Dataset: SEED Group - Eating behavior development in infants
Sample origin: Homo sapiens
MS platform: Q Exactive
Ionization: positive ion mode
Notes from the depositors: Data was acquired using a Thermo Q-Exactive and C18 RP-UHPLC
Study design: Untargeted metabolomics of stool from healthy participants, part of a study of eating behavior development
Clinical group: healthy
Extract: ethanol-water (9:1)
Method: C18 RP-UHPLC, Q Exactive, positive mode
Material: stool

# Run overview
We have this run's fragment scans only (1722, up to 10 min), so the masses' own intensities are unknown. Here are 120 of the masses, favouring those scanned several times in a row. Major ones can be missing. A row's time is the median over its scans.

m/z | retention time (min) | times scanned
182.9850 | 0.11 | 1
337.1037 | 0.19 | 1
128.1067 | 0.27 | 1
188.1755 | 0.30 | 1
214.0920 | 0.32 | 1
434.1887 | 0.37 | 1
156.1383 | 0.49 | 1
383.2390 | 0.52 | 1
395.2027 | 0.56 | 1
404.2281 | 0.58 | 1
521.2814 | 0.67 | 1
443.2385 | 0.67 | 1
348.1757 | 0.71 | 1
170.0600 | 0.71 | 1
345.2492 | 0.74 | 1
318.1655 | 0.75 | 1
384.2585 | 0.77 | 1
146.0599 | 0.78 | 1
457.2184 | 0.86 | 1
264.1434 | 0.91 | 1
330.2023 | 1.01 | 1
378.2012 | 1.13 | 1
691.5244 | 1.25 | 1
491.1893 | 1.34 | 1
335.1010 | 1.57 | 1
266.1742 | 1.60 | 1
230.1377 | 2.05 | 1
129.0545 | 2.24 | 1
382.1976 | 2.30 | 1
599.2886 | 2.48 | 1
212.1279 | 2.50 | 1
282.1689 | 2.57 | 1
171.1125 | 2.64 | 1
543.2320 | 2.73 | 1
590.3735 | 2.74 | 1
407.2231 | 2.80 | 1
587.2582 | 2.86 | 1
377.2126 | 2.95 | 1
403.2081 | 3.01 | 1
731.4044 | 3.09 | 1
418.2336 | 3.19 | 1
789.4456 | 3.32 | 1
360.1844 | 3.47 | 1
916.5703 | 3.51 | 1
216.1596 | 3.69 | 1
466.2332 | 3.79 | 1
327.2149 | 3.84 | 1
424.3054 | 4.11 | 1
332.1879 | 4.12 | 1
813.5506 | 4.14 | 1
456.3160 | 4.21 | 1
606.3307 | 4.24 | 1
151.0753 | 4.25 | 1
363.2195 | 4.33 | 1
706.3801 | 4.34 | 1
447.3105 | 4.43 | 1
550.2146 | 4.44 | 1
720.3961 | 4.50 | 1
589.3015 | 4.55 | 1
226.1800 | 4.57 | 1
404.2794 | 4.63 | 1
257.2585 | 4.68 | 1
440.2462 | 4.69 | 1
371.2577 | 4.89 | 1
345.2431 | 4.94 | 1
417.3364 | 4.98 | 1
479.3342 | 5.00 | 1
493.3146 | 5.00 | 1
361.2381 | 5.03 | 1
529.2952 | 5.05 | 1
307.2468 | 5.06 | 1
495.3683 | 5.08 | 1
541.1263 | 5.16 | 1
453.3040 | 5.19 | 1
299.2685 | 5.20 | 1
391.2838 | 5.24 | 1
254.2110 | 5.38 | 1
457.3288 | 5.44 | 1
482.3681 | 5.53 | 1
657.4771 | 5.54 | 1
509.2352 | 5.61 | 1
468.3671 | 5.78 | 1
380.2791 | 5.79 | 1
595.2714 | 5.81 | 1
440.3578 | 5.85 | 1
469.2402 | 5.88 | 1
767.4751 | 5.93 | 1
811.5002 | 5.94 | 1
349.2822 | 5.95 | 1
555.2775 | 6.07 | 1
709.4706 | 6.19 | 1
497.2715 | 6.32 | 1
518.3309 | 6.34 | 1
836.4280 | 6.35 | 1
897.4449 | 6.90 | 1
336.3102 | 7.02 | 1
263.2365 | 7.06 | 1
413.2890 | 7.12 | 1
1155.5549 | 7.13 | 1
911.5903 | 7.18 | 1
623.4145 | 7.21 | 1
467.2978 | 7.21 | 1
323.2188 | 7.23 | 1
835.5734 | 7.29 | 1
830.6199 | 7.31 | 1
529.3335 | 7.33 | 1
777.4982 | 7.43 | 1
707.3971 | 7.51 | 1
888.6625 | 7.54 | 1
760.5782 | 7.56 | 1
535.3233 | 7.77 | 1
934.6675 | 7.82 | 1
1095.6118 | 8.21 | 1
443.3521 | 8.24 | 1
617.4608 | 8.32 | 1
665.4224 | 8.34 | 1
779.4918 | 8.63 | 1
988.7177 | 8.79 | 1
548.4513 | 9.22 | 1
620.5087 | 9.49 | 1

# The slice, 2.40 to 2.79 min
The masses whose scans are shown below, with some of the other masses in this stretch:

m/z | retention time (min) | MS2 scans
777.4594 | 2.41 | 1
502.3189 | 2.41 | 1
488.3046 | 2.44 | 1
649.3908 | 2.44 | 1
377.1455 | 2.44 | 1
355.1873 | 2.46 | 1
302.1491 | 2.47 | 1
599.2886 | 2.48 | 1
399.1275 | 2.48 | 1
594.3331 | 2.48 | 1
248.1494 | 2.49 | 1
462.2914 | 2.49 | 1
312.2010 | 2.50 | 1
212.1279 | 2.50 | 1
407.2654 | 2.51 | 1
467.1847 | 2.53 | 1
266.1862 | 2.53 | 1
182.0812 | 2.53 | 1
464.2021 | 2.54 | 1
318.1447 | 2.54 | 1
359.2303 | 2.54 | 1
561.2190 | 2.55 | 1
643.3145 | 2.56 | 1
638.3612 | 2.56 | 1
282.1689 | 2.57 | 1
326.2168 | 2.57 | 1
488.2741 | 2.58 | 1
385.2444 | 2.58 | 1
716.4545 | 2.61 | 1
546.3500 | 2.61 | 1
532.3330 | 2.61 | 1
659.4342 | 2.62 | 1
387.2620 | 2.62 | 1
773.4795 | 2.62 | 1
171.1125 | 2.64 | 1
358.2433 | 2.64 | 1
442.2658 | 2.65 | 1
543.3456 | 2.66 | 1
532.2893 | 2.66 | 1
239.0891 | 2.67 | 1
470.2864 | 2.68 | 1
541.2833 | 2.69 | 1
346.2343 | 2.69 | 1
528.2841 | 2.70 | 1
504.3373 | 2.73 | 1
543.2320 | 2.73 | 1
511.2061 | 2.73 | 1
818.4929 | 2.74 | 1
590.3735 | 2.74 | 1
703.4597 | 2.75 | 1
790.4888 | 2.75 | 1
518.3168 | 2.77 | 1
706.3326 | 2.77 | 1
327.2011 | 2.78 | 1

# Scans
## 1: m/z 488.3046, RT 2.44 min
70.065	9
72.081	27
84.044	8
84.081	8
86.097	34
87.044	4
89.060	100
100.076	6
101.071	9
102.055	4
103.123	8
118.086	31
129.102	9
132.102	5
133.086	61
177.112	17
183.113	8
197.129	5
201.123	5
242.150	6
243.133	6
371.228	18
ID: Small ions: 118.086 C5H12NO2+, 89.060 C4H9O2+, 86.097 C5H12N+, 72.081 C4H10N+, 70.065 C4H8N+. Often a marker: 89.060 (polyethylene glycol unit), 86.097 (leucine or isoleucine immonium); isomers are possible.

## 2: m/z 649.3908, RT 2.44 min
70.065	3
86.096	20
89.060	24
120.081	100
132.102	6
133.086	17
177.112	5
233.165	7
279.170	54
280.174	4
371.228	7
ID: Small ions: 132.102 C6H14NO2+, 120.081 C8H10N+, 89.060 C4H9O2+, 86.096 C5H12N+. Often a marker: 120.081 (phenylalanine immonium), 89.060 (polyethylene glycol unit), 86.096 (leucine or isoleucine immonium); isomers are possible.

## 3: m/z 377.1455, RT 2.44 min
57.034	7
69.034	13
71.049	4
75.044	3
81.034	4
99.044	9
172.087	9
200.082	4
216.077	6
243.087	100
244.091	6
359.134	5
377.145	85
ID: Peaks explained: 243.087 C12H11N4O2+, 99.044 C5H7O2+, 69.034 C4H5O+. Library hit: Riboflavin; C17H20N4O6; [M+H]+; Cc1cc2nc3c(O)nc(=O)nc-3n(CC(O)C(O)C(O)CO)c2cc1C.

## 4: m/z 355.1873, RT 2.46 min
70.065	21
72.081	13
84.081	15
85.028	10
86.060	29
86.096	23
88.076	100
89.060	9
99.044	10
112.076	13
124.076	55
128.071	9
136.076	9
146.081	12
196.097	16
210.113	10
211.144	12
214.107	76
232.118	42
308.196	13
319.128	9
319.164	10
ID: Formula candidates: C17H27N2O6+ 0.09. Small ions: 124.076 C7H10NO+, 88.076 C4H10NO+, 86.096 C5H12N+, 86.060 C4H8NO+, 70.065 C4H8N+. Often a marker: 86.096 (leucine or isoleucine immonium), 70.065 (proline immonium); isomers are possible.

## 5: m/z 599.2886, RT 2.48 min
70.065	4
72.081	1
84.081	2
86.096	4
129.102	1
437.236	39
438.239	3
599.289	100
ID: Losses from the precursor: C6H10O5 to 437.236. Small ions: 86.096 C5H12N+, 70.065 C4H8N+.

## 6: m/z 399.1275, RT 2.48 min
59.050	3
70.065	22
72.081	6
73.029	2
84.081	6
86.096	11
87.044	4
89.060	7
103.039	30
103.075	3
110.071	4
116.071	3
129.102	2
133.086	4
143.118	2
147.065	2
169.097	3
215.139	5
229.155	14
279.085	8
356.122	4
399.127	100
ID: Appears at about the same time as scan 3, and together they fit one molecule, C17H20N4O6, as [M+H]+ there and [M+Na]+ here. Tentatively Riboflavin, Cc1cc2nc3c(=O)[nH]c(=O)nc-3n(CC(O)C(O)C(O)CO)c2cc1C (C17H20N4O6, [M+Na]+). This ion alone may not settle the call. (p = 0.64)

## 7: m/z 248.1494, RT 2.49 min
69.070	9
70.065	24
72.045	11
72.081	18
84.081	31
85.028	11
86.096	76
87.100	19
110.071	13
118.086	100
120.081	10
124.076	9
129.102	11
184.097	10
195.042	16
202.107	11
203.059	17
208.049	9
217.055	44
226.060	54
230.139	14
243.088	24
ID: Fragment formulas: 118.086 C5H12NO2+, 86.096 C5H12N+, 84.081 C5H10N+, 70.065 C4H8N+. Best ion formula, uncertain: C11H22NO5+. (p = 0.55)

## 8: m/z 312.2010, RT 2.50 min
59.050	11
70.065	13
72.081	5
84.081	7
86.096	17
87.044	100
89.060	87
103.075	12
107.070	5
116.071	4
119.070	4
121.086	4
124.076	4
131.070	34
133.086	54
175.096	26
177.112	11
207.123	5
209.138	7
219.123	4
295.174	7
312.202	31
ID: Fragments: 131.070 C6H11O3+, 103.075 C5H11O2+, 89.060 C4H9O2+, 87.044 C4H7O2+. Likely formula C13H26O7 ([M+NH4]+, ion C13H30NO7+). (p = 0.78).
Candidates for C13H26O7 [M+NH4]+, with the chance of each:
  COCCOCCOCCOCCOCCC(=O)OC 0.29
  OCCOCCOCCOCCOCCOCC1CO1 0.04
  COCCOCCOCCOCCOCCOCC=O 0.04
  none of these 0.63

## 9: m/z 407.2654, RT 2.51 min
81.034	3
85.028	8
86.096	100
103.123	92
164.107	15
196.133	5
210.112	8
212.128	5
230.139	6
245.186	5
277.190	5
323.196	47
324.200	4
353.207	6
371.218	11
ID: Formula candidates: C21H35N4O4+ 0.21. Small ions: 164.107 C10H14NO+, 103.123 C5H15N2+, 86.096 C5H12N+, 85.028 C4H5O2+. Often a marker: 86.096 (leucine or isoleucine immonium); isomers are possible.

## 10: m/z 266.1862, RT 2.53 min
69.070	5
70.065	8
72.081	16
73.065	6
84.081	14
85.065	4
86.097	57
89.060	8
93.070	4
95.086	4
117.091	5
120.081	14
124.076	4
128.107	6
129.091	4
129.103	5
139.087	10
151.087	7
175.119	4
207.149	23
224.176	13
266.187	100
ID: Best ion formula, uncertain: C14H24N3O2+. This ion alone may not settle the call. (p = 0.73)

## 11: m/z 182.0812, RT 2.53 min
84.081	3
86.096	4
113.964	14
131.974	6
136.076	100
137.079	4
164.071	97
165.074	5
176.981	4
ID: Ion formula C9H12NO3+; adduct and structure open. (p = 0.99)

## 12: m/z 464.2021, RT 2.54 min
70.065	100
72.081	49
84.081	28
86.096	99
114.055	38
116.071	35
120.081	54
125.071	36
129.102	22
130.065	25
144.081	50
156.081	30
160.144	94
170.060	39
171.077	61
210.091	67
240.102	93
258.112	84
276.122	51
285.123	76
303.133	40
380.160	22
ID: Likely formula C22H29N3O8 ([M+H]+, ion C22H30N3O8+). A better scan would help confirm this. (p = 0.83).
Candidates for C22H29N3O8 [M+H]+, with the chance of each:
  O=C(CNC(Cc1c[nH]c2ccccc12)C(=O)N1CCCC1C(=O)O)C(O)C(O)C(O)CO (in silico) 0.07
  NC(Cc1cn(C2OC(CO)C(O)C(O)C2O)c2ccccc12)C(=O)N1CCCC1C(=O)O (in silico) 0.03
  none of these 0.90

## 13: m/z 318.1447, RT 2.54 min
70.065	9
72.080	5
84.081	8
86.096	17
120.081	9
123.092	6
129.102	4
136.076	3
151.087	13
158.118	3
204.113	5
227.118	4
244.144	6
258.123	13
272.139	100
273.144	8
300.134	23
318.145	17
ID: Assigned ions: 300.134 C16H18N3O3+, 272.139 C15H18N3O2+, 258.123 C14H16N3O2+, 86.096 C5H12N+. Likely formula C16H19N3O4 ([M+H]+, ion C16H20N3O4+). (p = 0.78)

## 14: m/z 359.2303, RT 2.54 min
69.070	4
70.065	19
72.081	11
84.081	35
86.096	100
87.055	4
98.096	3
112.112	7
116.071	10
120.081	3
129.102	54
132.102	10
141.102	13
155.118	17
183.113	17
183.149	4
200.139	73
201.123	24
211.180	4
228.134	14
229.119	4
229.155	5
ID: Fragments: 200.139 C9H18N3O2+, 129.102 C6H13N2O+, 86.096 C5H12N+, 84.081 C5H10N+. [M+H]+ of C16H30N4O5; a weak lead is Asn-Leu-Ile, CCC(C)C(NC(=O)C(CC(C)C)NC(=O)C(N)CC(N)=O)C(=O)O or something close to it. (p = 0.52)

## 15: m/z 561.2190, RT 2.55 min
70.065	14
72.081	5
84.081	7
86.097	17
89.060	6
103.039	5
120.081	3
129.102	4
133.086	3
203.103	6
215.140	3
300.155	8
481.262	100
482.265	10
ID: Losses from the precursor: SO3 to 481.262. Small ions: 103.039 C4H7O3+, 89.060 C4H9O2+, 86.097 C5H12N+, 84.081 C5H10N+, 70.065 C4H8N+. Often a marker: 86.097 (leucine or isoleucine immonium); isomers are possible.

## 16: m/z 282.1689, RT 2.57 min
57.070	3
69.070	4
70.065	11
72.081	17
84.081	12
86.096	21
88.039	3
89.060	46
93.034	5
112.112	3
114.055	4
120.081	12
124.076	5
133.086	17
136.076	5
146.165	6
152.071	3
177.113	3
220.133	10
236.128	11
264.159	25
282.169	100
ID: Assigned product ions: 264.159 C15H22NO3+, 86.096 C5H12N+, 84.081 C5H10N+, 72.081 C4H10N+. Best ion formula, uncertain: C15H24NO4+. (p = 0.84)

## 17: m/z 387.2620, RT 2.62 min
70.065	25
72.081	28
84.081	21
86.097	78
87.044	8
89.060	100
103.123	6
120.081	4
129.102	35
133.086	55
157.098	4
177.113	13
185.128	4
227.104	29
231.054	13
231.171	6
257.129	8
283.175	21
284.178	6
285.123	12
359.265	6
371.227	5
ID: Small ions: 129.102 C6H13N2O+, 89.060 C4H9O2+, 86.097 C5H12N+, 72.081 C4H10N+, 70.065 C4H8N+. Often a marker: 89.060 (polyethylene glycol unit), 86.097 (leucine or isoleucine immonium), 70.065 (proline immonium); isomers are possible.

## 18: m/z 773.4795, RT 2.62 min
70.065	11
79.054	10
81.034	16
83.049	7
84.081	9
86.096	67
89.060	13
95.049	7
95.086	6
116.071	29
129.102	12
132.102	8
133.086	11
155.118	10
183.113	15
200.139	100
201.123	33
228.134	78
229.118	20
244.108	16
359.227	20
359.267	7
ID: Small ions: 129.102 C6H13N2O+, 116.071 C5H10NO2+, 89.060 C4H9O2+, 86.096 C5H12N+, 81.034 C5H5O+. Often a marker: 86.096 (leucine or isoleucine immonium); isomers are possible.

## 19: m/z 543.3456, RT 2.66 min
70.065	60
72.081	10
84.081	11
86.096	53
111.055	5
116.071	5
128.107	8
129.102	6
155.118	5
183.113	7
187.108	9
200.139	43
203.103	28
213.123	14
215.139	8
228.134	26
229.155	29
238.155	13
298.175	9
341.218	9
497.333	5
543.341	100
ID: Small ions: 128.107 C7H14NO+, 86.096 C5H12N+, 84.081 C5H10N+, 72.081 C4H10N+, 70.065 C4H8N+. Often a marker: 86.096 (leucine or isoleucine immonium), 84.081 (lysine or pipecolate immonium), 70.065 (proline immonium); isomers are possible.

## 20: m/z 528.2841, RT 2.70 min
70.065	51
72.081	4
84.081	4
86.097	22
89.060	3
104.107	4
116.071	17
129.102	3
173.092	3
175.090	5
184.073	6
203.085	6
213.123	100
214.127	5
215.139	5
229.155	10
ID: Ion formula C24H42N5O6S+; adduct and structure open. (p = 0.98)

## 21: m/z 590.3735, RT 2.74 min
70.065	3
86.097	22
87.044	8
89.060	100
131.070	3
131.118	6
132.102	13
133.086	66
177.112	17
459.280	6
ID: Assigned product ions: 459.280 C20H43O11+, 177.112 C8H17O4+, 89.060 C4H9O2+, 87.044 C4H7O2+. Ion formula C26H56NO13+; adduct and structure open. (p = 0.99)

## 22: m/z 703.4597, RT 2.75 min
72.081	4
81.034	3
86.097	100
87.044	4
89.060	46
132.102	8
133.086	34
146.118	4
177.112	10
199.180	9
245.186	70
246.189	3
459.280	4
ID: Small ions: 132.102 C6H14NO2+, 89.060 C4H9O2+, 86.097 C5H12N+. Often a marker: 89.060 (polyethylene glycol unit), 86.097 (leucine or isoleucine immonium); isomers are possible.

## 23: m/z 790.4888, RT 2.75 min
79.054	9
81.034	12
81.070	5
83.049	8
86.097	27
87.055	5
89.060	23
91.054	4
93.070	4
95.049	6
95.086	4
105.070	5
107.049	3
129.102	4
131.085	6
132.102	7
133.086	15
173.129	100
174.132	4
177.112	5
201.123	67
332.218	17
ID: Small ions: 173.129 C8H17N2O2+, 89.060 C4H9O2+, 86.097 C5H12N+, 81.034 C5H5O+, 79.054 C6H7+. Often a marker: 89.060 (polyethylene glycol unit), 86.097 (leucine or isoleucine immonium); isomers are possible.

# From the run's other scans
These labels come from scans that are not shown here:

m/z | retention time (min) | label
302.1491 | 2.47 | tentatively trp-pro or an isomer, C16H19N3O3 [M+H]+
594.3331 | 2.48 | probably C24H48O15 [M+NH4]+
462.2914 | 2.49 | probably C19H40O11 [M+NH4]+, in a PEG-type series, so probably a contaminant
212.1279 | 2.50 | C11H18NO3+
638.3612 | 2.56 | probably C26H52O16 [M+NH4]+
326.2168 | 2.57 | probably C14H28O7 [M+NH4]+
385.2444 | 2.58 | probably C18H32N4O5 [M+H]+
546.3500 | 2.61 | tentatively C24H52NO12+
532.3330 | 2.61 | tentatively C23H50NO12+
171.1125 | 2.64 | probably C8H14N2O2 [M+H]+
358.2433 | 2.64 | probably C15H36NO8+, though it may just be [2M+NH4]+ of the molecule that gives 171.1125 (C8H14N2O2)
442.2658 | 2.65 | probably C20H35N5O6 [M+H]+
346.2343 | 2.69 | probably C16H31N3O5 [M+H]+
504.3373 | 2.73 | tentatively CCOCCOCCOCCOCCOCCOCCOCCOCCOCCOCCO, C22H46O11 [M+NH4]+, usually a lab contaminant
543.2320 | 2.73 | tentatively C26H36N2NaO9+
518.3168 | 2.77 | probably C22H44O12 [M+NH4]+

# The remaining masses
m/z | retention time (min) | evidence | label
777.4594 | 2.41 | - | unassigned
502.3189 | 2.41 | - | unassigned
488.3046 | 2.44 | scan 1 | unassigned
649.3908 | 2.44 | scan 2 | unassigned
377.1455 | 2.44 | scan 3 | putatively Riboflavin, C17H20N4O6 [M+H]+
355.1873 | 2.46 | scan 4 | unassigned
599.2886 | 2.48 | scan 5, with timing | probably [M+Na]+ of the molecule that gives 594.3331 (C24H48O15)
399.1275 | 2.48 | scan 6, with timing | probably [M+Na]+ of the molecule that gives 377.1455 (putatively Riboflavin)
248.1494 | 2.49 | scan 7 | tentatively C11H22NO5+
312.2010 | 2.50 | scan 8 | probably C13H26O7 [M+NH4]+
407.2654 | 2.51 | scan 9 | unassigned
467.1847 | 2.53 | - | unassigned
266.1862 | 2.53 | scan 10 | tentatively C14H24N3O2+
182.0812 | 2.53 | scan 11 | C9H12NO3+
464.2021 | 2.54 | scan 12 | probably C22H29N3O8 [M+H]+
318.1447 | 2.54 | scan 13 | probably C16H19N3O4 [M+H]+
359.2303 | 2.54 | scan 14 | tentatively Asn-Leu-Ile or an isomer, C16H30N4O5 [M+H]+
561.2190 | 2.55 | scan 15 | unassigned
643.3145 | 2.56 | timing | probably [M+Na]+ of the molecule that gives 638.3612 (C26H52O16)
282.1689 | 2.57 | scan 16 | tentatively C15H24NO4+
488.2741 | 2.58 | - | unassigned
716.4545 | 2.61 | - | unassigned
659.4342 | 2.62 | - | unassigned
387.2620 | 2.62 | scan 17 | unassigned
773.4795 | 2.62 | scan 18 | unassigned
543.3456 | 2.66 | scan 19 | unassigned
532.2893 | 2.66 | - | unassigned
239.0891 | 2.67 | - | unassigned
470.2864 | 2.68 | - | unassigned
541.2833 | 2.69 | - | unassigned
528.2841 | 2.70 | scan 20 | C24H42N5O6S+
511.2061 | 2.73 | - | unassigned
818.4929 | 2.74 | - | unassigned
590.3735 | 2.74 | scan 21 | C26H56NO13+
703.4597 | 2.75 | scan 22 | unassigned
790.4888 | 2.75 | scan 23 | unassigned
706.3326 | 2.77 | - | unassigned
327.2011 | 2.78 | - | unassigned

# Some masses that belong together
- At 2.44 min, 2 masses probably come from one molecule, putatively Riboflavin (C17H20N4O6): 377.1455 [M+H]+ and 399.1275 [M+Na]+.
- At 2.48 min, 2 masses probably come from one molecule, C24H48O15: 594.3331 [M+NH4]+ and 599.2886 [M+Na]+.
- At 2.56 min, 2 masses probably come from one molecule, C26H52O16: 638.3612 [M+NH4]+ and 643.3145 [M+Na]+.